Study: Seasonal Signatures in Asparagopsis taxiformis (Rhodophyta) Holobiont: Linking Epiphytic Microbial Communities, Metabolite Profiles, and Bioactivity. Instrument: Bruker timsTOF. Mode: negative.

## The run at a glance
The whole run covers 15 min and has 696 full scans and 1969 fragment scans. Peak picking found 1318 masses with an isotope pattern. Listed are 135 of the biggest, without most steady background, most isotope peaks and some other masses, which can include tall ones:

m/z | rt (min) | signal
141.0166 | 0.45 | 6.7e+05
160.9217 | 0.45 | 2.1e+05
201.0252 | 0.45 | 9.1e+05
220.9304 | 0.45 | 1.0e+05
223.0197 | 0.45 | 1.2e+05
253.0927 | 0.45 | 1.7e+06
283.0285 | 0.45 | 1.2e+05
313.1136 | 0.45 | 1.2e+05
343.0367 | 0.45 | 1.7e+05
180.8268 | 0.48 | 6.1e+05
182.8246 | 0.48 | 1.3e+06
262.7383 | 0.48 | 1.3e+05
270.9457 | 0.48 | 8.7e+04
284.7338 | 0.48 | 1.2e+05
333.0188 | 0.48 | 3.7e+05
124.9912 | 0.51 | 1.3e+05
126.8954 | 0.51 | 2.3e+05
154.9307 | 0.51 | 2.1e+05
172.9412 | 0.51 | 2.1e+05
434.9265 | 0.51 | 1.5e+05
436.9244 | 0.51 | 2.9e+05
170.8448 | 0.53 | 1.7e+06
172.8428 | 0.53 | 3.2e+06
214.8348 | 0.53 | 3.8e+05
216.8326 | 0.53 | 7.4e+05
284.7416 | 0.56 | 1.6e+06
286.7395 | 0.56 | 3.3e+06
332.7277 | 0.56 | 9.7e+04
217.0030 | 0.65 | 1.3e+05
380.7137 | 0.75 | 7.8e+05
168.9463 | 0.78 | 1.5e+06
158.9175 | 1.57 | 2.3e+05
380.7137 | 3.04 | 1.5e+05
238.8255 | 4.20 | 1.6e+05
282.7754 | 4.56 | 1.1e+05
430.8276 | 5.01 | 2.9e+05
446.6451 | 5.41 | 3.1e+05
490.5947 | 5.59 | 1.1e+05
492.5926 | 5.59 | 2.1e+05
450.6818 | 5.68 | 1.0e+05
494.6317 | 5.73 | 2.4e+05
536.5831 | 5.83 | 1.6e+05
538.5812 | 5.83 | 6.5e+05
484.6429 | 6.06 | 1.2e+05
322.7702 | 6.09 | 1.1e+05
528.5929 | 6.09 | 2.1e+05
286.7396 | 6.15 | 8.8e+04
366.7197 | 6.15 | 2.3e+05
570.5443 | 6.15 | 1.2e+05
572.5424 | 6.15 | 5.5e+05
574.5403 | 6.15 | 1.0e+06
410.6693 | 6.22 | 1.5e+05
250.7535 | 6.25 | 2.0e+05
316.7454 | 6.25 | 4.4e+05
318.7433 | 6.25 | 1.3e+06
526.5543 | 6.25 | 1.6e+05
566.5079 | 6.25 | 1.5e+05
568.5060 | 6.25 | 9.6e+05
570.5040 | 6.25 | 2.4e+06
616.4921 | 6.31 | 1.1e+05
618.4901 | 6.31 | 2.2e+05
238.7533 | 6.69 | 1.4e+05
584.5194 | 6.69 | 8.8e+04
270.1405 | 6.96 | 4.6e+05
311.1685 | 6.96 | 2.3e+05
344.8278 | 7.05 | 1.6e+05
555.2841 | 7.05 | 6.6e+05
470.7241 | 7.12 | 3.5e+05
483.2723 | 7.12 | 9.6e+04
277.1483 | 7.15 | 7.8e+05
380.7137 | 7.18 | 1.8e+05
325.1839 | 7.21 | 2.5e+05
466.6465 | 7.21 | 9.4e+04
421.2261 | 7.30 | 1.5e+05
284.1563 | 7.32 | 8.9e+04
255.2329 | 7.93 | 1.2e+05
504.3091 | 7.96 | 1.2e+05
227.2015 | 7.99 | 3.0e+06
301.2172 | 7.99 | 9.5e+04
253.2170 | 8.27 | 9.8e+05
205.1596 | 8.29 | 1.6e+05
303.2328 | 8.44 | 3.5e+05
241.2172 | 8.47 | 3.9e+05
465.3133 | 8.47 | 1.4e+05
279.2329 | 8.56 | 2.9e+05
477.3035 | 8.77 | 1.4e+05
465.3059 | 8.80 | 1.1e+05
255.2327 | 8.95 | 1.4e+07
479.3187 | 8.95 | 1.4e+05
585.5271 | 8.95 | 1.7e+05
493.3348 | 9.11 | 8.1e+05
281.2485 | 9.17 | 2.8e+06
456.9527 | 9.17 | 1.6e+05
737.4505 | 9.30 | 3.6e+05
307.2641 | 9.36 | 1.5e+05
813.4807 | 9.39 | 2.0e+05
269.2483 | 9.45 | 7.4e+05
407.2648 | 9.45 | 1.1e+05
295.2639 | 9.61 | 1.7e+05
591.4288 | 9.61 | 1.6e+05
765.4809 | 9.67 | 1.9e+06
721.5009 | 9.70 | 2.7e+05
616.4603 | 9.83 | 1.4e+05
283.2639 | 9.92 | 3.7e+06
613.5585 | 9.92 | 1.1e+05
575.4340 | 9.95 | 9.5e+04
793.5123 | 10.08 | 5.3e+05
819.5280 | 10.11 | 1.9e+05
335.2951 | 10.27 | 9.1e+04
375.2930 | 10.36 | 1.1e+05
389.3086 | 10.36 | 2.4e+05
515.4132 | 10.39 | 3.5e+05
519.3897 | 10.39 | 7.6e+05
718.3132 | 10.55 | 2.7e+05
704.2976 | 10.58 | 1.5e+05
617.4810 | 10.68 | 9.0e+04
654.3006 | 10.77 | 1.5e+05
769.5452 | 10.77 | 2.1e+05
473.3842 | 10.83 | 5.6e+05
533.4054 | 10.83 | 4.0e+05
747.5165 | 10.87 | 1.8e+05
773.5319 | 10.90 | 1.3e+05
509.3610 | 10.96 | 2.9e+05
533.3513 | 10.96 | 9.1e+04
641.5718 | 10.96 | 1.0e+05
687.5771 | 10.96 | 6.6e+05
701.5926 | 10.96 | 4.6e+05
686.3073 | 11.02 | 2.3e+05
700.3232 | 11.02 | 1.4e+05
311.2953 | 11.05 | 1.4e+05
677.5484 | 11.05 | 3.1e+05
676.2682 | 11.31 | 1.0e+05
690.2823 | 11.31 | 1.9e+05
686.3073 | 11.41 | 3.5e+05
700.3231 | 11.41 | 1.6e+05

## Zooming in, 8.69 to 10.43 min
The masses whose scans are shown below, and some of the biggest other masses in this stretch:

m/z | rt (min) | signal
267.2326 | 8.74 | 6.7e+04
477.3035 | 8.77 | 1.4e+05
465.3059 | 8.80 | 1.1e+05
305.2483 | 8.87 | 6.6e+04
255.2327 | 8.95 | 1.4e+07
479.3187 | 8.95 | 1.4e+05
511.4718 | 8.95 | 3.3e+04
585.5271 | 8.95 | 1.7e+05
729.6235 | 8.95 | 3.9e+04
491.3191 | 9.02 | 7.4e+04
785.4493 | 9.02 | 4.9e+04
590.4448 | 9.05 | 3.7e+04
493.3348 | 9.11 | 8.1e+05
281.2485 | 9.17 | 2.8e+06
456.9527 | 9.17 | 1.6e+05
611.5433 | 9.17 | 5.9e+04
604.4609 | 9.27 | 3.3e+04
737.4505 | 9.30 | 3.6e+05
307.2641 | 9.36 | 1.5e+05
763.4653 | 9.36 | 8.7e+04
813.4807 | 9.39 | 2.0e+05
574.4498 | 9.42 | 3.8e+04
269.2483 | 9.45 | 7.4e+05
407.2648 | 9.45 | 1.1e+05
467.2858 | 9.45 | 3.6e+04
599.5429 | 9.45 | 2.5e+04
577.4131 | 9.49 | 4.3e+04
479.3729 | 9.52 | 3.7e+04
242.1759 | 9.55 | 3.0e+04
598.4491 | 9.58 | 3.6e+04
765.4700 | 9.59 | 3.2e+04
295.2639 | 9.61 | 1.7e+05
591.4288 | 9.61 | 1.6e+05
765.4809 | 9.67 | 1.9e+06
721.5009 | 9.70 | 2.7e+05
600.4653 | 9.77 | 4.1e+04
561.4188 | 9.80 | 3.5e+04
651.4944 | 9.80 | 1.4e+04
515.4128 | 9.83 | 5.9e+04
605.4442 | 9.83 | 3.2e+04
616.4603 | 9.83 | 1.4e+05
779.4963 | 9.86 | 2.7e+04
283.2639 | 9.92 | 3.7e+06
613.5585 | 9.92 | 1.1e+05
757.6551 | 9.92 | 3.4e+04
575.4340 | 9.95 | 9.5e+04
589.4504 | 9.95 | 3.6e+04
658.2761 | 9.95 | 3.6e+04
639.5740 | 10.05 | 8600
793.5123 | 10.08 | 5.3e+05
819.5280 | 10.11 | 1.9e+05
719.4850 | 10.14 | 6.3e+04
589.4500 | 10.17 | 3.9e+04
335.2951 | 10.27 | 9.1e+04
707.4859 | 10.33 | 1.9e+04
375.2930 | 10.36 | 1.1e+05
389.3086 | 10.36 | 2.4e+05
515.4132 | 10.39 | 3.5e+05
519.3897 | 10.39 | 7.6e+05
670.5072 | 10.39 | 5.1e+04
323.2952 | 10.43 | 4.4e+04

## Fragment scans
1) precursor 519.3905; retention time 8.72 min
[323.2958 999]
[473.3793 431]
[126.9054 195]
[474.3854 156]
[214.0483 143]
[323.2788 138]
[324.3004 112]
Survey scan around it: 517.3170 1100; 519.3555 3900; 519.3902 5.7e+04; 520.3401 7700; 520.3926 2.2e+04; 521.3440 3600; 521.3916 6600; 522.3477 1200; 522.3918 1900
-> Composition C28H55O8-; not identified further. A better scan would help confirm this.

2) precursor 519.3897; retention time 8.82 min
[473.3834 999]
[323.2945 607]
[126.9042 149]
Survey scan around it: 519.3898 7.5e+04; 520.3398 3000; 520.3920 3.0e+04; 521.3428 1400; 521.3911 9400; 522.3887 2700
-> Mass differences fit CH2O2 to 473.3834. Composition C28H55O8-; not identified further. A better scan would help confirm this. Confidence 0.92.

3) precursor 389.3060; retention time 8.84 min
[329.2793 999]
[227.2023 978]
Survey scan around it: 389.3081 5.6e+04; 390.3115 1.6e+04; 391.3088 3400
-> Best ion formula, uncertain: C25H41O3-. A better scan would help confirm this. Much of the strong signal is not assigned to this ion.

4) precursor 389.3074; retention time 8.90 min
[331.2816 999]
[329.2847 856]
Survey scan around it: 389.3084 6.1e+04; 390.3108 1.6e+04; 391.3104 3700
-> Best ion formula, uncertain: C25H41O3-. Much of the strong signal is not assigned to this ion.

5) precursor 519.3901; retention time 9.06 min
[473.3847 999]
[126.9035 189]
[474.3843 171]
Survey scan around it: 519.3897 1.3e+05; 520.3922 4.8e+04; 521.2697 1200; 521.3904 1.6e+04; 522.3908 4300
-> Mass differences fit CH2O2 to 473.3847. Best ion formula, uncertain: C28H55O8-. Confidence 0.72.

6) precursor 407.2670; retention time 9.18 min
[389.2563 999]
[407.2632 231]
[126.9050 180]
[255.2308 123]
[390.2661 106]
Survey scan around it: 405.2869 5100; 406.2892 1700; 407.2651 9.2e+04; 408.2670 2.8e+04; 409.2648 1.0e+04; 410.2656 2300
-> Mass differences fit H2O to 389.2563. Composition C20H39O8-; not identified further. A better scan would help confirm this. Confidence 0.90.

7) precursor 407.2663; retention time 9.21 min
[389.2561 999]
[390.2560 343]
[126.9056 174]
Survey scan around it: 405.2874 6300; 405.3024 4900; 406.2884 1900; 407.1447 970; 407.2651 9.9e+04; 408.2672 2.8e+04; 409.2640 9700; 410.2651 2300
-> Mass differences fit H2O to 389.2561. Composition C20H39O8-; not identified further. A better scan would help confirm this. Confidence 0.91.

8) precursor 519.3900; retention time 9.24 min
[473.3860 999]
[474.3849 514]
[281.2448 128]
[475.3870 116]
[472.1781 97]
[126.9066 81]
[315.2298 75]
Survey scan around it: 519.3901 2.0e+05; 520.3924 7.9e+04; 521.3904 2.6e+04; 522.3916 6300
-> Composition C28H55O8-; not identified further. A better scan would help confirm this. Confidence 0.90.

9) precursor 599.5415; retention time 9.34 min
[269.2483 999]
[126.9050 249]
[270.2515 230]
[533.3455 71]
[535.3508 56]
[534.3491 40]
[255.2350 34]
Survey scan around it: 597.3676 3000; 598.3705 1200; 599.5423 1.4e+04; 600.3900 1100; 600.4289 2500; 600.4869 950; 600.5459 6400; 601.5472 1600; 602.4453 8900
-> Formula candidates: C40H71O3- 0.48.

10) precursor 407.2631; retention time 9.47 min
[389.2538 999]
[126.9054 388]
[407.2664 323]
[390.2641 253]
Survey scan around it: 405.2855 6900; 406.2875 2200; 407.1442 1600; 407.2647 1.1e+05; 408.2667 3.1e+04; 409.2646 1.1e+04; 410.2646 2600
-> Best ion formula, uncertain: C24H39O3S-. A better scan would help confirm this. Confidence 0.86.

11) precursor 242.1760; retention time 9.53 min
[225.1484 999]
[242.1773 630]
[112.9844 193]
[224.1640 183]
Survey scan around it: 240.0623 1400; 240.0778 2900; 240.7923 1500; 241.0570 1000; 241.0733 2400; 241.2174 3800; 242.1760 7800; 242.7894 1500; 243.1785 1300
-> Mass differences fit NH3 to 225.1484. Composition C13H24NO3-; not identified further. A better scan would help confirm this.

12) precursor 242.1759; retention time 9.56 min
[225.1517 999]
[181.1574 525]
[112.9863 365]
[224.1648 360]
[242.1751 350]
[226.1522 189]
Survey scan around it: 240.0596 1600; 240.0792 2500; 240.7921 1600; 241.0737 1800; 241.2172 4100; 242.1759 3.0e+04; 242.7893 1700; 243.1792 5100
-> Mass differences fit H2O to 224.1648. Composition C13H24NO3-; not identified further. A better scan would help confirm this.

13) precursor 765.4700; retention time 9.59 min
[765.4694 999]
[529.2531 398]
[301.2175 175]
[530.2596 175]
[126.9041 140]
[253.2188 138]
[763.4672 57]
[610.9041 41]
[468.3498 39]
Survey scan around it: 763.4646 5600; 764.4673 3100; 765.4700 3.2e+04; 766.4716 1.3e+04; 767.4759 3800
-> Best ion formula, uncertain: C42H70O10P-. A better scan would help confirm this.

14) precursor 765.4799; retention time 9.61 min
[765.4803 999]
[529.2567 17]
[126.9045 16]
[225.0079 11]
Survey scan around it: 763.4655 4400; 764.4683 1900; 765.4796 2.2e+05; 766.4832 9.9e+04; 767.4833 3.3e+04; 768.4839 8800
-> Composition C39H73O12S-; not identified further. A better scan would help confirm this.

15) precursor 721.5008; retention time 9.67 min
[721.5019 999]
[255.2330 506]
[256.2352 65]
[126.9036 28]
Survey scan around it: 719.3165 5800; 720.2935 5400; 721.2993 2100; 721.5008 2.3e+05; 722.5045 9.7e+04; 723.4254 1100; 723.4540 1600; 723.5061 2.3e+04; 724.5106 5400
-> Formula candidates: C40H69N2O9- 0.16.

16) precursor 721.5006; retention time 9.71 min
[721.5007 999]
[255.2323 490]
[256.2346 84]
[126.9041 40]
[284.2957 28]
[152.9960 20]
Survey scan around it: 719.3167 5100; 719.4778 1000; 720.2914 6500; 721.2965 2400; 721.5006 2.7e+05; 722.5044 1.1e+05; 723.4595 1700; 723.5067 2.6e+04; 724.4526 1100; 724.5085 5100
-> Fragments are those of a phosphatidylglycerol (or its isomer BMP). Mass fits PG 16:0_16:0, C38H75O10P, as [M-H]-. Branching and the place of the chain on the backbone are not determined.

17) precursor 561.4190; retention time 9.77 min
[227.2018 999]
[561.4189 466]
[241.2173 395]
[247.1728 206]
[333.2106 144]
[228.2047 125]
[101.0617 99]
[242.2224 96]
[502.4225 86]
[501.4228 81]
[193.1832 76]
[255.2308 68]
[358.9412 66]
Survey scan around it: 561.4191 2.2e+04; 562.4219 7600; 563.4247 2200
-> Peaks explained: 333.2106 C17H33O4S-, 247.1728 C13H27O2S-, 241.2173 C15H29O2-, 227.2018 C14H27O2-, 101.0617 C5H9O2-. Best ion formula, uncertain: C31H61O6S-. Confidence 0.61.

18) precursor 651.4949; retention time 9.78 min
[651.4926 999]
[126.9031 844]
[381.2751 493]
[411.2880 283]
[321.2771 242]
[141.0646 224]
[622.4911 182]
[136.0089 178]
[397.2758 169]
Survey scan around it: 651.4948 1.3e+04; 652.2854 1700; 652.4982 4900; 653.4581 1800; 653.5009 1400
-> Assigned product ions: 411.2880 C22H39N2O5-, 381.2751 C21H37N2O4-, 321.2771 C16H37N2O4-. Best ion formula, uncertain: C37H67N2O7-.

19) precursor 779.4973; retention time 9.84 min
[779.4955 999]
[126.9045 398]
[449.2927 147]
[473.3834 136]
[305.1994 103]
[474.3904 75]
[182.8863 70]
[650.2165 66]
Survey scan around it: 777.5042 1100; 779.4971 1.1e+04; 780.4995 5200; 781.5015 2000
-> Best ion formula, uncertain: C40H75O12S-. A better scan would help confirm this.

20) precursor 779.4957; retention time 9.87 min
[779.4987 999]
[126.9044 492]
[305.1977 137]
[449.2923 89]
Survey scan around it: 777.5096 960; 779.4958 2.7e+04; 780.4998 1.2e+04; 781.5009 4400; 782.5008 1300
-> Best ion formula, uncertain: C40H75O12S-. A better scan would help confirm this.

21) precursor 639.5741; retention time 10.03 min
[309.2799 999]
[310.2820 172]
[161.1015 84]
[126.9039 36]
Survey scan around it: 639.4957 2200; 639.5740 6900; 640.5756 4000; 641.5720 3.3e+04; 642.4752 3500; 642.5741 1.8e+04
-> Formula candidates: C43H75O3- 0.24.

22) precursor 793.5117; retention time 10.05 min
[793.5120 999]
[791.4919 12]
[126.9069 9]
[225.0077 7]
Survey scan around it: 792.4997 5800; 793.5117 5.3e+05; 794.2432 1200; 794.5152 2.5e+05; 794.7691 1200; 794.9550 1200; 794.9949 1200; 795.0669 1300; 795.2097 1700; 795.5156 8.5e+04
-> Best ion formula, uncertain: C41H77O12S-. A better scan would help confirm this.

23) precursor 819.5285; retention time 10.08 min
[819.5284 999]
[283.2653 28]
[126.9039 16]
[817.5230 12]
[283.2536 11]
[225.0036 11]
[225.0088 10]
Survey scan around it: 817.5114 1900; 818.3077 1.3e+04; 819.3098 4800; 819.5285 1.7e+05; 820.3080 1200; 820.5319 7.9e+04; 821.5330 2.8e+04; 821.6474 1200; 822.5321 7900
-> Fragments: 283.2653 C18H35O2-, 225.0036 C9H5O7-. Fragments are those of a sulfoquinovosyldiacylglycerol. Mass fits SQDG 34:1, C43H80O12S, as [M-H]-. Sum composition; the individual chains are not resolved.

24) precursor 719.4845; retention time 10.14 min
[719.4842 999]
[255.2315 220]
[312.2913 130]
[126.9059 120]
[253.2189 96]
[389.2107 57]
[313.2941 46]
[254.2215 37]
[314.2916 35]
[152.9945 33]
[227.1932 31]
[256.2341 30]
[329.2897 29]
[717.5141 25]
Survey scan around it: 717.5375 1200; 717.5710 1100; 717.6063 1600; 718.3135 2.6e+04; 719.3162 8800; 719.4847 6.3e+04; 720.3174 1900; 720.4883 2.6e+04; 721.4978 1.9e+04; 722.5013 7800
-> Level 3: PG 16:0_16:1 | C38H73O10P | [M-H]-.

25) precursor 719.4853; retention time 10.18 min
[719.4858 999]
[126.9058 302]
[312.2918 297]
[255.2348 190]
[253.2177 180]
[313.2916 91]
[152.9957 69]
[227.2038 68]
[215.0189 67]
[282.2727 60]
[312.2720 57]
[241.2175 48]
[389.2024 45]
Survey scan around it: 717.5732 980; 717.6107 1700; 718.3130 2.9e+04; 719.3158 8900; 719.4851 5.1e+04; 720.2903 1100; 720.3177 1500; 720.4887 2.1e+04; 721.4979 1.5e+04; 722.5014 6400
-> Peaks explained: 253.2177 C16H29O2-, 241.2175 C15H29O2-, 215.0189 C8H7O7-, 152.9957 C3H6O5P-. PG 16:0_16:1, C38H73O10P, [M-H]-; phosphatidylglycerol (or its isomer BMP) by its class-specific fragments.

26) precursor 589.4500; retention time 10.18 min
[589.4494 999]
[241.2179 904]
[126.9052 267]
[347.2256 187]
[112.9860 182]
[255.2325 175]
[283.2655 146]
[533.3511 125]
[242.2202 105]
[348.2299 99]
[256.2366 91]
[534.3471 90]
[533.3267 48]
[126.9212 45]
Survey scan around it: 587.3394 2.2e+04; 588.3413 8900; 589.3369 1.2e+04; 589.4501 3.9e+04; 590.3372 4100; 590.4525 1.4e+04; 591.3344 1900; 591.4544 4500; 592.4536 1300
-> Formula candidates: C36H61O6- 0.09.

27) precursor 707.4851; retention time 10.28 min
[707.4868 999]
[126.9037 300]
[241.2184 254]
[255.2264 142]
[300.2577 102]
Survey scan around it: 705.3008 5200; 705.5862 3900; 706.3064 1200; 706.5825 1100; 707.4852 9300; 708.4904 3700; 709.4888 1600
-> Best ion formula, uncertain: C37H72O10P-. A better scan would help confirm this.

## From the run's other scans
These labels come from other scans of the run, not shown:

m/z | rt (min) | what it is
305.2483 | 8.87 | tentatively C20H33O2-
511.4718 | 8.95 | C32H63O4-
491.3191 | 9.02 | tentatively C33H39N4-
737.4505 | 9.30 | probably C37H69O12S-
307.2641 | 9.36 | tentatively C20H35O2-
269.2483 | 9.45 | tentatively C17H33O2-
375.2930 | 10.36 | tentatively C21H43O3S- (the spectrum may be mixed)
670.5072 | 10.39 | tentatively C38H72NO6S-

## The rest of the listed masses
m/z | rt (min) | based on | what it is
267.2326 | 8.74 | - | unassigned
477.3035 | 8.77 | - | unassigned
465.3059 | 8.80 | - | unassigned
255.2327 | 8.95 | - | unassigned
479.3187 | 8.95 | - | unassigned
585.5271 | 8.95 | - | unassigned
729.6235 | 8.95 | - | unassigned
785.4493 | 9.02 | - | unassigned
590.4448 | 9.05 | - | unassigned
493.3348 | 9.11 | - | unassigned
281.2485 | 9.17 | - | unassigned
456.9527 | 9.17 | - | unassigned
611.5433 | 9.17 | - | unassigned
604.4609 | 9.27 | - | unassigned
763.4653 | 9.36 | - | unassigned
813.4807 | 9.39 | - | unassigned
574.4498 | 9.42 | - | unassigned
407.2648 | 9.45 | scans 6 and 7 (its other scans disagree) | probably C20H39O8-
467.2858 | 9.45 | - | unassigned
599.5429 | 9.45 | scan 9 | unassigned
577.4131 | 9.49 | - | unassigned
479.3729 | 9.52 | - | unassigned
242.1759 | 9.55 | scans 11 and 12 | probably C13H24NO3-
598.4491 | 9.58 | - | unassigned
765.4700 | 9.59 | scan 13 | tentatively C42H70O10P-
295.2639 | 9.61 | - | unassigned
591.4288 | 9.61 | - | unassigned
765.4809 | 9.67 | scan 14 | probably C39H73O12S-
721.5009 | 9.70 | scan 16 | PG 16:0_16:0 or its isomer BMP, C38H75O10P [M-H]-
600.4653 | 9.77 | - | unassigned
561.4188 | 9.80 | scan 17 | tentatively C31H61O6S-
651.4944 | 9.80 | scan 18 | tentatively C37H67N2O7-
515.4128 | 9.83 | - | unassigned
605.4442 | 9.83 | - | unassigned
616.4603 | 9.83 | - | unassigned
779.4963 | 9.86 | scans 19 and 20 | tentatively C40H75O12S-
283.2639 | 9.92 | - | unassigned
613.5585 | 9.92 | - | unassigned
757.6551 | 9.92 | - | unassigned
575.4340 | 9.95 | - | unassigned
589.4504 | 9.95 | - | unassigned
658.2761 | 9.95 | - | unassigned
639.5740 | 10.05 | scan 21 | unassigned
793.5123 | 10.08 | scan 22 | tentatively C41H77O12S-
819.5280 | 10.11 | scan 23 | SQDG 34:1, C43H80O12S [M-H]-
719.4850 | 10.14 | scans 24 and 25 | PG 16:0_16:1 or its isomer BMP, C38H73O10P [M-H]-
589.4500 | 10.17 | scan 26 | unassigned
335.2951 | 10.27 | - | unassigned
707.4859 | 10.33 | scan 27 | tentatively C37H72O10P-
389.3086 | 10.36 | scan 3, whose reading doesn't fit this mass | unassigned
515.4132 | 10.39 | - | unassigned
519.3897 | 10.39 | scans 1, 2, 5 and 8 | probably C28H55O8-
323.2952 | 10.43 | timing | probably an in-source fragment of the molecule that gives 519.3897 (C28H55O8-)